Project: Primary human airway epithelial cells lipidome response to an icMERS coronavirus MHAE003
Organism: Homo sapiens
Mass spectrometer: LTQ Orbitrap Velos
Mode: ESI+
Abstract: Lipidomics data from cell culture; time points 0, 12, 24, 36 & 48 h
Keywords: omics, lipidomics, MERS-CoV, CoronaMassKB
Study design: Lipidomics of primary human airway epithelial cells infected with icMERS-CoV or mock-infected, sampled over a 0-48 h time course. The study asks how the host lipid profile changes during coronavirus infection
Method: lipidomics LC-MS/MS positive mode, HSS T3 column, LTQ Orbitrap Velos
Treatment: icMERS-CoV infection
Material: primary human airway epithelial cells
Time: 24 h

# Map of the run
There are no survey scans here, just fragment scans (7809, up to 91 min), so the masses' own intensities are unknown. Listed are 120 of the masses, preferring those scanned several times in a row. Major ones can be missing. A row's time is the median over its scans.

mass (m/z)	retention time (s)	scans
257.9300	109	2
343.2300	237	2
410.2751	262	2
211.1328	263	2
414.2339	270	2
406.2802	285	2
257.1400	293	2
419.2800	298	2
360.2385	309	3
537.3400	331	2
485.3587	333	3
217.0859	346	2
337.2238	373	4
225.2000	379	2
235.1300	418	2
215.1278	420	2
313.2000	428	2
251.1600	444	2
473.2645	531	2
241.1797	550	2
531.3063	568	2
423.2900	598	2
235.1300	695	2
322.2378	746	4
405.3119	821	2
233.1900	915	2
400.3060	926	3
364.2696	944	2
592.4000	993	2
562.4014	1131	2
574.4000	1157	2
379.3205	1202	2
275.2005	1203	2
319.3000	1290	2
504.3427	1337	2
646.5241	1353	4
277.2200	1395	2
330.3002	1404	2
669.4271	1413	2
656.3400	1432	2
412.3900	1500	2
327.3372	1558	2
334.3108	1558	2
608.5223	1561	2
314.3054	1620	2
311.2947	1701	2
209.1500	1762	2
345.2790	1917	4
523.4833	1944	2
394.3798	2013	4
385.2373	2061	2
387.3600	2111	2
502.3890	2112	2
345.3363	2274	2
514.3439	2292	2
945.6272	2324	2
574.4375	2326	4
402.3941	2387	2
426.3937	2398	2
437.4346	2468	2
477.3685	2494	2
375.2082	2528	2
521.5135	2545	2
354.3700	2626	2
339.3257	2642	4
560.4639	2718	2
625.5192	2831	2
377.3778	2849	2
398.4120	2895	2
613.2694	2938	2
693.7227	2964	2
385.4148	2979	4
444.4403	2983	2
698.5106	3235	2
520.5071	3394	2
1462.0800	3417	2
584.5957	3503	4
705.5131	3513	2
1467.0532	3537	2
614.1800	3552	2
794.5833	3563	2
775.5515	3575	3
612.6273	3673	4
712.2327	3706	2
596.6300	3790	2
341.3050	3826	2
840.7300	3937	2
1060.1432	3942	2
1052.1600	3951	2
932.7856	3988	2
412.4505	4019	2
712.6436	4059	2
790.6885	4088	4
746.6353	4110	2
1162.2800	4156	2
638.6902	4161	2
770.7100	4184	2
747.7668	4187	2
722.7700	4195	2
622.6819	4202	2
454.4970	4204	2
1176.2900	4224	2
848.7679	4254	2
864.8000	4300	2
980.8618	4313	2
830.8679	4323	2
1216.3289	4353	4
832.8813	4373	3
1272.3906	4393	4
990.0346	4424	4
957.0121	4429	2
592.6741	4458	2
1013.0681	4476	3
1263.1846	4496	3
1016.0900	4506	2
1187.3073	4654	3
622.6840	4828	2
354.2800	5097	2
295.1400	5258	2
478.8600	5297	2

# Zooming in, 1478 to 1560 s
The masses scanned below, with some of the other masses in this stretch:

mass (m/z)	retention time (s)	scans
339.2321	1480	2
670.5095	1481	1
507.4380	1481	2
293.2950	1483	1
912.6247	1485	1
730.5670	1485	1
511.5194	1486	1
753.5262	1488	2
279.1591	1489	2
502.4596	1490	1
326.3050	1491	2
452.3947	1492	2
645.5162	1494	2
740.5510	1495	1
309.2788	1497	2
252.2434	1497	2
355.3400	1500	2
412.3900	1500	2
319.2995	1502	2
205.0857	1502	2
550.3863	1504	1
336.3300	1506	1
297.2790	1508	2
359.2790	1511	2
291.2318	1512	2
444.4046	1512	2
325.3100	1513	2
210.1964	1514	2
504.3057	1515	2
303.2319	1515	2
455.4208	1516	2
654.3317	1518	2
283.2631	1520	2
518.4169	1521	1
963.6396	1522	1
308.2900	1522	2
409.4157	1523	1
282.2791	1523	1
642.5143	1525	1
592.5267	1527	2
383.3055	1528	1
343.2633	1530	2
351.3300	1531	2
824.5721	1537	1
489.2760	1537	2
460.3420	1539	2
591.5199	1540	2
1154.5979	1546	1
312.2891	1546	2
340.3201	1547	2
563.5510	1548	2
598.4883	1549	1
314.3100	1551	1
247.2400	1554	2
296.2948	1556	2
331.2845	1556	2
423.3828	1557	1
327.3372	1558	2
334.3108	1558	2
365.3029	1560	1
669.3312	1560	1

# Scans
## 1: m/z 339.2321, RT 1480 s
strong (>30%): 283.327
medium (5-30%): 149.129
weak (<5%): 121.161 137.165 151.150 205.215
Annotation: Composition C23H31O2+; not identified further. This scan alone may not settle the call. Much of the strong signal is not assigned to this ion.

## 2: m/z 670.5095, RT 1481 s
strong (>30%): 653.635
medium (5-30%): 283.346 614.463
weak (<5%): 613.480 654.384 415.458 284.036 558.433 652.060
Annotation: Reads as inorganic or metal-containing ion. This scan alone may not settle the call.

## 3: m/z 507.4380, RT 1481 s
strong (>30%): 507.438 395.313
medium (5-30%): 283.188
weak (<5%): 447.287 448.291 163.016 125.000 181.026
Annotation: Ranked ion formulas (unconfirmed): C30H60NaO4+ 0.11.

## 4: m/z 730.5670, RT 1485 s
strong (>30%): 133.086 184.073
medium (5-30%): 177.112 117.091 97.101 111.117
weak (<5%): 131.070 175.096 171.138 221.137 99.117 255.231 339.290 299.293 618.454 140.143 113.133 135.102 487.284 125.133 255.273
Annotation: Low-mass fragments fit 111.117 C8H15+, 97.101 C7H13+.

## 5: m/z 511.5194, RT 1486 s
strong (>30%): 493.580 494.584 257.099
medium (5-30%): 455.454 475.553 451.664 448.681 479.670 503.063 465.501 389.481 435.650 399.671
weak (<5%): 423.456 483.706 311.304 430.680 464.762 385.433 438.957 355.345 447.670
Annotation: Ion formula probably C32H67N2O2+. This scan alone may not settle the call. Much of the strong signal is not assigned to this ion.

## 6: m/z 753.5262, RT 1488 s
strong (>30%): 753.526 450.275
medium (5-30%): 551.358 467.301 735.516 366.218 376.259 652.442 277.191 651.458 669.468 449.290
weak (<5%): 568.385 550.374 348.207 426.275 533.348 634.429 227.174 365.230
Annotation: Neutral losses: H2O to 735.516. Ranked ion formulas (unconfirmed): C41H73N2O10+ 0.11.

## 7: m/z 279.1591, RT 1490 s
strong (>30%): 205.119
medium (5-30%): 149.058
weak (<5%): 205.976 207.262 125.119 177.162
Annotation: Ion formula probably C16H23O4+. Much of the strong signal is not assigned to this ion.

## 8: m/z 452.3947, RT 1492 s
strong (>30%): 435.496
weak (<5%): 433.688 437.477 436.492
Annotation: Ion formula probably C24H54NO6+. This scan alone may not settle the call. Much of the strong signal is not assigned to this ion.

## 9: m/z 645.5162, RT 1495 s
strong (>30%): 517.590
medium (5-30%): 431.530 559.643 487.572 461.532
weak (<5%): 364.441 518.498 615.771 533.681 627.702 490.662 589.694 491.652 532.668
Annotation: Reads as inorganic or metal-containing ion. This scan alone may not settle the call.

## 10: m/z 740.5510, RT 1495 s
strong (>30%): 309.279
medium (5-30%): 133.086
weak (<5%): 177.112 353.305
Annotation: Likely formula C38H74O12 ([M+NH4]+, ion C38H78NO12+). Class: Fatty Acyls.
Possible structures for C38H74O12 [M+NH4]+ (probability): CCCCCCCCC=CCCCCCCCC(=O)OCCOCCOCCOCCOCCOCCOCCOCCOCCOCCO (in silico) (0.22) | something else (0.78)
Assigned peaks: m/z 133.086 C6H13O3+ | m/z 309.279 C20H37O2+

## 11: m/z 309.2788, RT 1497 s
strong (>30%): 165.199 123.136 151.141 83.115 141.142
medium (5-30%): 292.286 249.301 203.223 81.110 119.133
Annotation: Ion formula probably C20H37O2+. Much of the strong signal is not assigned to this ion.

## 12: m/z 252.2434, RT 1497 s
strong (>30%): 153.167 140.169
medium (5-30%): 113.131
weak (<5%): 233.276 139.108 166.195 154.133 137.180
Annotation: Composition C15H30N3+; not identified further. This scan alone may not settle the call. Much of the strong signal is not assigned to this ion.

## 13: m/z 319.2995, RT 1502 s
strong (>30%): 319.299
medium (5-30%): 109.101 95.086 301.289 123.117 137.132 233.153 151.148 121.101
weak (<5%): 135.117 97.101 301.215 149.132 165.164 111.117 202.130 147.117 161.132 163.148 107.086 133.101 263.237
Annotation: Composition C22H39O+; not identified further.
Assigned peaks: m/z 95.086 C7H11+ | m/z 97.101 C7H13+ | m/z 107.086 C8H11+ | m/z 109.101 C8H13+ | m/z 111.117 C8H15+ | m/z 121.101 C9H13+ (C13H26O lost) | m/z 123.117 C9H15+ (C13H24O lost) | m/z 133.101 C10H13+ (C12H26O lost) | m/z 135.117 C10H15+ (C12H24O lost) | m/z 137.132 C10H17+ (C12H22O lost) | m/z 147.117 C11H15+ (C11H24O lost) | m/z 149.132 C11H17+ (C11H22O lost) | m/z 151.148 C11H19+ (C11H20O lost) | m/z 161.132 C12H17+ (C10H22O lost) | m/z 163.148 C12H19+ (C10H20O lost) | m/z 165.164 C12H21+ (C10H18O lost) | m/z 263.237 C18H31O+ (C4H8 lost) | m/z 301.289 C22H37+ (H2O lost) | m/z 319.299 precursor

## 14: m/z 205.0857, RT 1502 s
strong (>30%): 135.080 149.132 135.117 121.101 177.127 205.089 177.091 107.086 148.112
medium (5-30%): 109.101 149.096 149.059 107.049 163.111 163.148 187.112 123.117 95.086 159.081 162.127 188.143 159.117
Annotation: Composition C12H13O3+; not identified further.

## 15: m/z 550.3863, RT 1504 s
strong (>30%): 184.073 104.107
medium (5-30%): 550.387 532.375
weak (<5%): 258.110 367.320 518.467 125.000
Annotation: Level 3: LPC 20:1 | C28H56NO7P | [M+H]+.
Assigned peaks: m/z 104.107 C5H14NO+ | m/z 184.073 C5H15NO4P+ | m/z 532.375 C28H55NO6P+ (H2O lost) | m/z 550.387 precursor

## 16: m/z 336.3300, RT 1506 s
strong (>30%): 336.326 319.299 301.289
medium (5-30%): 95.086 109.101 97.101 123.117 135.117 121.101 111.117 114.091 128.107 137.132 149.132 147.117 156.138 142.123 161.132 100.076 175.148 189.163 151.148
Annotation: Low-mass fragments fit 135.117 C10H15+, 123.117 C9H15+, 121.101 C9H13+, 111.117 C8H15+, 109.101 C8H13+, 97.101 C7H13+, 95.086 C7H11+.

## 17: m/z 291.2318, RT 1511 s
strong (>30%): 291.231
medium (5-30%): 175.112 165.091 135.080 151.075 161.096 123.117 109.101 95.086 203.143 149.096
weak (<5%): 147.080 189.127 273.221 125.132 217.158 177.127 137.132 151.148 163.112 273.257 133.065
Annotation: Likely formula C19H30O2 ([M+H]+, ion C19H31O2+).
Assigned peaks: m/z 95.086 C7H11+ (C12H20O2 lost) | m/z 109.101 C8H13+ (C11H18O2 lost) | m/z 123.117 C9H15+ (C10H16O2 lost) | m/z 125.132 C9H17+ (C10H14O2 lost) | m/z 133.065 C9H9O+ (C10H22O lost) | m/z 135.080 C9H11O+ (C10H20O lost) | m/z 137.132 C10H17+ (C9H14O2 lost) | m/z 147.080 C10H11O+ (C9H20O lost) | m/z 149.096 C10H13O+ (C9H18O lost) | m/z 151.075 C9H11O2+ (C10H20 lost) | m/z 151.148 C11H19+ (C8H12O2 lost) | m/z 161.096 C11H13O+ (C8H18O lost) | m/z 163.112 C11H15O+ (C8H16O lost) | m/z 165.091 C10H13O2+ (C9H18 lost) | m/z 175.112 C12H15O+ (C7H16O lost) | m/z 177.127 C12H17O+ (C7H14O lost) | m/z 189.127 C13H17O+ (C6H14O lost) | m/z 203.143 C14H19O+ (C5H12O lost) | m/z 217.158 C15H21O+ (C4H10O lost) | m/z 273.221 C19H29O+ (H2O lost) | m/z 291.231 precursor

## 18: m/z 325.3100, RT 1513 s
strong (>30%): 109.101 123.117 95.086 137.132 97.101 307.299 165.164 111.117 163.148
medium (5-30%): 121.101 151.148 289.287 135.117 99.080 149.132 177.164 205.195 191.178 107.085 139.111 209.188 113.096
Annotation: Likely formula C21H40O2 ([M+H]+, ion C21H41O2+).
Assigned peaks: m/z 95.086 C7H11+ | m/z 97.101 C7H13+ | m/z 99.080 C6H11O+ | m/z 107.085 C8H11+ | m/z 109.101 C8H13+ | m/z 111.117 C8H15+ | m/z 113.096 C7H13O+ | m/z 121.101 C9H13+ | m/z 123.117 C9H15+ | m/z 135.117 C10H15+ | m/z 137.132 C10H17+ (C11H24O2 lost) | m/z 139.111 C9H15O+ (C12H26O lost) | m/z 149.132 C11H17+ | m/z 151.148 C11H19+ (C10H22O2 lost) | m/z 163.148 C12H19+ | m/z 165.164 C12H21+ (C9H20O2 lost) | m/z 177.164 C13H21+ | m/z 289.287 C21H37+ (2 H2O lost) | m/z 307.299 C21H39O+ (H2O lost)

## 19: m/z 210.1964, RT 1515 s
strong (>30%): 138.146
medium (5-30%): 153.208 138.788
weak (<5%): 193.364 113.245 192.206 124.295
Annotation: Composition C12H24N3+; not identified further. This scan alone may not settle the call. Much of the strong signal is not assigned to this ion.

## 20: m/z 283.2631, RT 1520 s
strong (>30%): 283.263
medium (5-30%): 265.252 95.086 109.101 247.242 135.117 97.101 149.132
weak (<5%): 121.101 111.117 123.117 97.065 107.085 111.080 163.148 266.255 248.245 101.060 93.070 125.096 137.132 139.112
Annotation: Likely formula C18H34O2 ([M+H]+, ion C18H35O2+).
Assigned peaks: m/z 93.070 C7H9+ | m/z 95.086 C7H11+ (C11H24O2 lost) | m/z 97.065 C6H9O+ (C12H26O lost) | m/z 97.101 C7H13+ (C11H22O2 lost) | m/z 101.060 C5H9O2+ (C13H26 lost) | m/z 107.085 C8H11+ | m/z 109.101 C8H13+ (C10H22O2 lost) | m/z 111.080 C7H11O+ (C11H24O lost) | m/z 111.117 C8H15+ (C10H20O2 lost) | m/z 121.101 C9H13+ | m/z 123.117 C9H15+ (C9H20O2 lost) | m/z 125.096 C8H13O+ (C10H22O lost) | m/z 135.117 C10H15+ | m/z 137.132 C10H17+ (C8H18O2 lost) | m/z 139.112 C9H15O+ (C9H20O lost) | m/z 149.132 C11H17+ | m/z 247.242 C18H31+ (2 H2O lost) | m/z 265.252 C18H33O+ (H2O lost) | m/z 283.263 precursor

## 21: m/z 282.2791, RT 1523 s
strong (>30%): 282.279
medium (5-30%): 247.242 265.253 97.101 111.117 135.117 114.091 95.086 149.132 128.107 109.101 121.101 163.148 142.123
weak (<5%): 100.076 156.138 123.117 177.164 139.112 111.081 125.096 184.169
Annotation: [M+H]+ of FA 18:1 amide, C18H35NO; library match, given at the level the spectrum supports. Belongs to fatty acid amide.
Assigned peaks: m/z 95.086 C7H11+ (C11H25NO lost) | m/z 97.101 C7H13+ (C11H23NO lost) | m/z 100.076 C5H10NO+ (C13H26 lost) | m/z 109.101 C8H13+ (C10H23NO lost) | m/z 111.081 C7H11O+ (C11H25N lost) | m/z 111.117 C8H15+ (C10H21NO lost) | m/z 114.091 C6H12NO+ (C12H24 lost) | m/z 121.101 C9H13+ | m/z 123.117 C9H15+ (C9H21NO lost) | m/z 125.096 C8H13O+ (C10H23N lost) | m/z 128.107 C7H14NO+ (C11H22 lost) | m/z 135.117 C10H15+ | m/z 139.112 C9H15O+ (C9H21N lost) | m/z 142.123 C8H16NO+ (C10H20 lost) | m/z 149.132 C11H17+ | m/z 156.138 C9H18NO+ (C9H18 lost) | m/z 184.169 C11H22NO+ (C7H14 lost) | m/z 247.242 C18H31+ (H2O + NH3 lost) | m/z 265.253 C18H33O+ (NH3 lost) | m/z 282.279 precursor

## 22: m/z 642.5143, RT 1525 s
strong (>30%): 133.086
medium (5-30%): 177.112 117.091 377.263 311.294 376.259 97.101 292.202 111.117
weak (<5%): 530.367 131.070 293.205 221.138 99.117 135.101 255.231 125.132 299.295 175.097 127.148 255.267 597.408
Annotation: Likely formula C33H68O10 ([M+NH4]+, ion C33H72NO10+). Class: Organooxygen compounds.
Assigned peaks: m/z 97.101 C7H13+ | m/z 111.117 C8H15+ | m/z 117.091 C6H13O2+ | m/z 133.086 C6H13O3+ | m/z 177.112 C8H17O4+ | m/z 311.294 C20H39O2+

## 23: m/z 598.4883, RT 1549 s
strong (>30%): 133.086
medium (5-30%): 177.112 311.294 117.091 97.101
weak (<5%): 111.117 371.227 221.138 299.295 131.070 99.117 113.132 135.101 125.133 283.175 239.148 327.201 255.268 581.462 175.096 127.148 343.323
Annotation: Likely formula C31H64O9 ([M+NH4]+, ion C31H68NO9+). Class: Organooxygen compounds.
Possible structures for C31H64O9 [M+NH4]+ (probability): CCCCCCCCCCCCCCCOCCOCCOCCOCCOCCOCCOCCOCCO (0.48) | CC(C)CCCC(C)CCCC(C)CCOCCOCCOCCOCCOCCOCCOCCOCCO (0.07) | something else (0.45)
Assigned peaks: m/z 97.101 C7H13+ | m/z 111.117 C8H15+ | m/z 117.091 C6H13O2+ | m/z 311.294 C20H39O2+

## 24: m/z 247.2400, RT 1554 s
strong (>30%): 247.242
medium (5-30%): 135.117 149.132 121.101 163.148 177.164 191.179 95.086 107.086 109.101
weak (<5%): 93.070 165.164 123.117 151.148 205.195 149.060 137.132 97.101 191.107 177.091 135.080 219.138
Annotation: Composition C18H31+; not identified further.
Assigned peaks: m/z 93.070 C7H9+ (C11H22 lost) | m/z 95.086 C7H11+ (C11H20 lost) | m/z 97.101 C7H13+ (C11H18 lost) | m/z 107.086 C8H11+ (C10H20 lost) | m/z 109.101 C8H13+ (C10H18 lost) | m/z 121.101 C9H13+ (C9H18 lost) | m/z 123.117 C9H15+ (C9H16 lost) | m/z 135.117 C10H15+ (C8H16 lost) | m/z 137.132 C10H17+ (C8H14 lost) | m/z 149.132 C11H17+ (C7H14 lost) | m/z 151.148 C11H19+ (C7H12 lost) | m/z 163.148 C12H19+ (C6H12 lost) | m/z 165.164 C12H21+ (C6H10 lost) | m/z 177.164 C13H21+ (C5H10 lost) | m/z 191.179 C14H23+ (C4H8 lost) | m/z 205.195 C15H25+ (C3H6 lost) | m/z 247.242 precursor

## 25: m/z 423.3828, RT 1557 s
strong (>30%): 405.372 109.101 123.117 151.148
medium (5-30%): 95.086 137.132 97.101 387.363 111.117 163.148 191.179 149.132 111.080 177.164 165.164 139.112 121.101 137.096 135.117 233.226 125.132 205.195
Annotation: Composition C27H51O3+; not identified further.
Assigned peaks: m/z 95.086 C7H11+ | m/z 97.101 C7H13+ | m/z 109.101 C8H13+ | m/z 111.080 C7H11O+ | m/z 111.117 C8H15+ | m/z 121.101 C9H13+ | m/z 123.117 C9H15+ | m/z 125.132 C9H17+ | m/z 135.117 C10H15+ | m/z 137.096 C9H13O+ | m/z 137.132 C10H17+ | m/z 139.112 C9H15O+ | m/z 149.132 C11H17+ | m/z 151.148 C11H19+ | m/z 163.148 C12H19+ | m/z 165.164 C12H21+ | m/z 177.164 C13H21+ | m/z 191.179 C14H23+ | m/z 205.195 C15H25+ | m/z 233.226 C17H29+ (C10H22O3 lost) | m/z 387.363 C27H47O+ (2 H2O lost) | m/z 405.372 C27H49O2+ (H2O lost)

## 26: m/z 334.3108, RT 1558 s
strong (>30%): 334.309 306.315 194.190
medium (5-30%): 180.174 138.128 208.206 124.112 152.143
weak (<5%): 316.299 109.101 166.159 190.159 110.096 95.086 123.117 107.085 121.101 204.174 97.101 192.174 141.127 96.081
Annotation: Composition C22H40NO+; not identified further.
Assigned peaks: m/z 95.086 C7H11+ | m/z 107.085 C8H11+ | m/z 109.101 C8H13+ | m/z 110.096 C7H12N+ | m/z 121.101 C9H13+ | m/z 123.117 C9H15+ | m/z 124.112 C8H14N+ | m/z 138.128 C9H16N+ (C13H24O lost) | m/z 152.143 C10H18N+ (C12H22O lost) | m/z 166.159 C11H20N+ (C11H20O lost) | m/z 180.174 C12H22N+ (C10H18O lost) | m/z 190.159 C13H20N+ (C9H20O lost) | m/z 194.190 C13H24N+ (C9H16O lost) | m/z 208.206 C14H26N+ (C8H14O lost) | m/z 306.315 C21H40N+ (CO lost) | m/z 316.299 C22H38N+ (H2O lost) | m/z 334.309 precursor

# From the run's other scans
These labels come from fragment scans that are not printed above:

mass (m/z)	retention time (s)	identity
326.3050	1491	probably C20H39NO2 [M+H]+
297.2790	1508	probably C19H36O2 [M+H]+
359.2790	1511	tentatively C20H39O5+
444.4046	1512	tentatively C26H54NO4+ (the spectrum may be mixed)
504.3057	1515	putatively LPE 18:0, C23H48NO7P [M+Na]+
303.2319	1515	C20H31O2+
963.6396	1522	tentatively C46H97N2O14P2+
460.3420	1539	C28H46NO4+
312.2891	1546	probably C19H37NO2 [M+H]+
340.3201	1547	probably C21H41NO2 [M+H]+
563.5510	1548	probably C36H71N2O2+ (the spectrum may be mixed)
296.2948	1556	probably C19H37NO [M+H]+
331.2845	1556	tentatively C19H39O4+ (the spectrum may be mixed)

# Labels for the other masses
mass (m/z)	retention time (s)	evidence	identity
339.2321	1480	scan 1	probably C23H31O2+ (the spectrum may be mixed)
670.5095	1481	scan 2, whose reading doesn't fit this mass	unlabelled
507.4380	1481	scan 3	unlabelled
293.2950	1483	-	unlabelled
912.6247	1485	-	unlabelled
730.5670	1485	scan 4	unlabelled
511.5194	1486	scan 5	tentatively C32H67N2O2+ (the spectrum may be mixed)
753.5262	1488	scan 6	unlabelled
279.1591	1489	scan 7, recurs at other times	tentatively C16H23O4+ (the spectrum may be mixed) (perhaps background, or a peak's tail)
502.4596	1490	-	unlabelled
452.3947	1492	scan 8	tentatively C24H54NO6+ (the spectrum may be mixed)
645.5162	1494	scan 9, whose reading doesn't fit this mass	unlabelled
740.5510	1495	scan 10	probably C38H74O12 [M+NH4]+
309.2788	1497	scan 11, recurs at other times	tentatively C20H37O2+ (the spectrum may be mixed) (perhaps background, or a peak's tail)
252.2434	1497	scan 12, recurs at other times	probably C15H30N3+ (the spectrum may be mixed) (perhaps background, or a peak's tail)
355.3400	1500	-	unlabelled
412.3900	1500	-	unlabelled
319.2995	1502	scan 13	C22H39O+
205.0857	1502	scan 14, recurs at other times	probably C12H13O3+ (perhaps background, or a peak's tail)
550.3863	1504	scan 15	LPC 20:1, C28H56NO7P [M+H]+
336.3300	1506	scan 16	unlabelled
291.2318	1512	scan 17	probably C19H30O2 [M+H]+
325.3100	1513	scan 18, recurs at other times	probably C21H40O2 [M+H]+ (perhaps background, or a peak's tail)
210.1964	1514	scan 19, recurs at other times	probably C12H24N3+ (the spectrum may be mixed) (perhaps background, or a peak's tail)
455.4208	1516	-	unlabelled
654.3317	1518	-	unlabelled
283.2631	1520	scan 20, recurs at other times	probably C18H34O2 [M+H]+ (perhaps background, or a peak's tail)
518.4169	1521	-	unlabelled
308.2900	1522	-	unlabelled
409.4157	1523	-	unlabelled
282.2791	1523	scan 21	putatively FA 18:1 amide, C18H35NO [M+H]+, usually a lab contaminant
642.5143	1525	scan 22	probably C33H68O10 [M+NH4]+
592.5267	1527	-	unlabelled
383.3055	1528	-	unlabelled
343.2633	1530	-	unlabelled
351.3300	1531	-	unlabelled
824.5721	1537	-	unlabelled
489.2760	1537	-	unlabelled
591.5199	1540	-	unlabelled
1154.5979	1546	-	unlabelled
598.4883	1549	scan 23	probably C31H64O9 [M+NH4]+
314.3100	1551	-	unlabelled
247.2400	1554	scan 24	C18H31+
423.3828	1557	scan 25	C27H51O3+
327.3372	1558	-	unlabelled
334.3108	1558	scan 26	C22H40NO+
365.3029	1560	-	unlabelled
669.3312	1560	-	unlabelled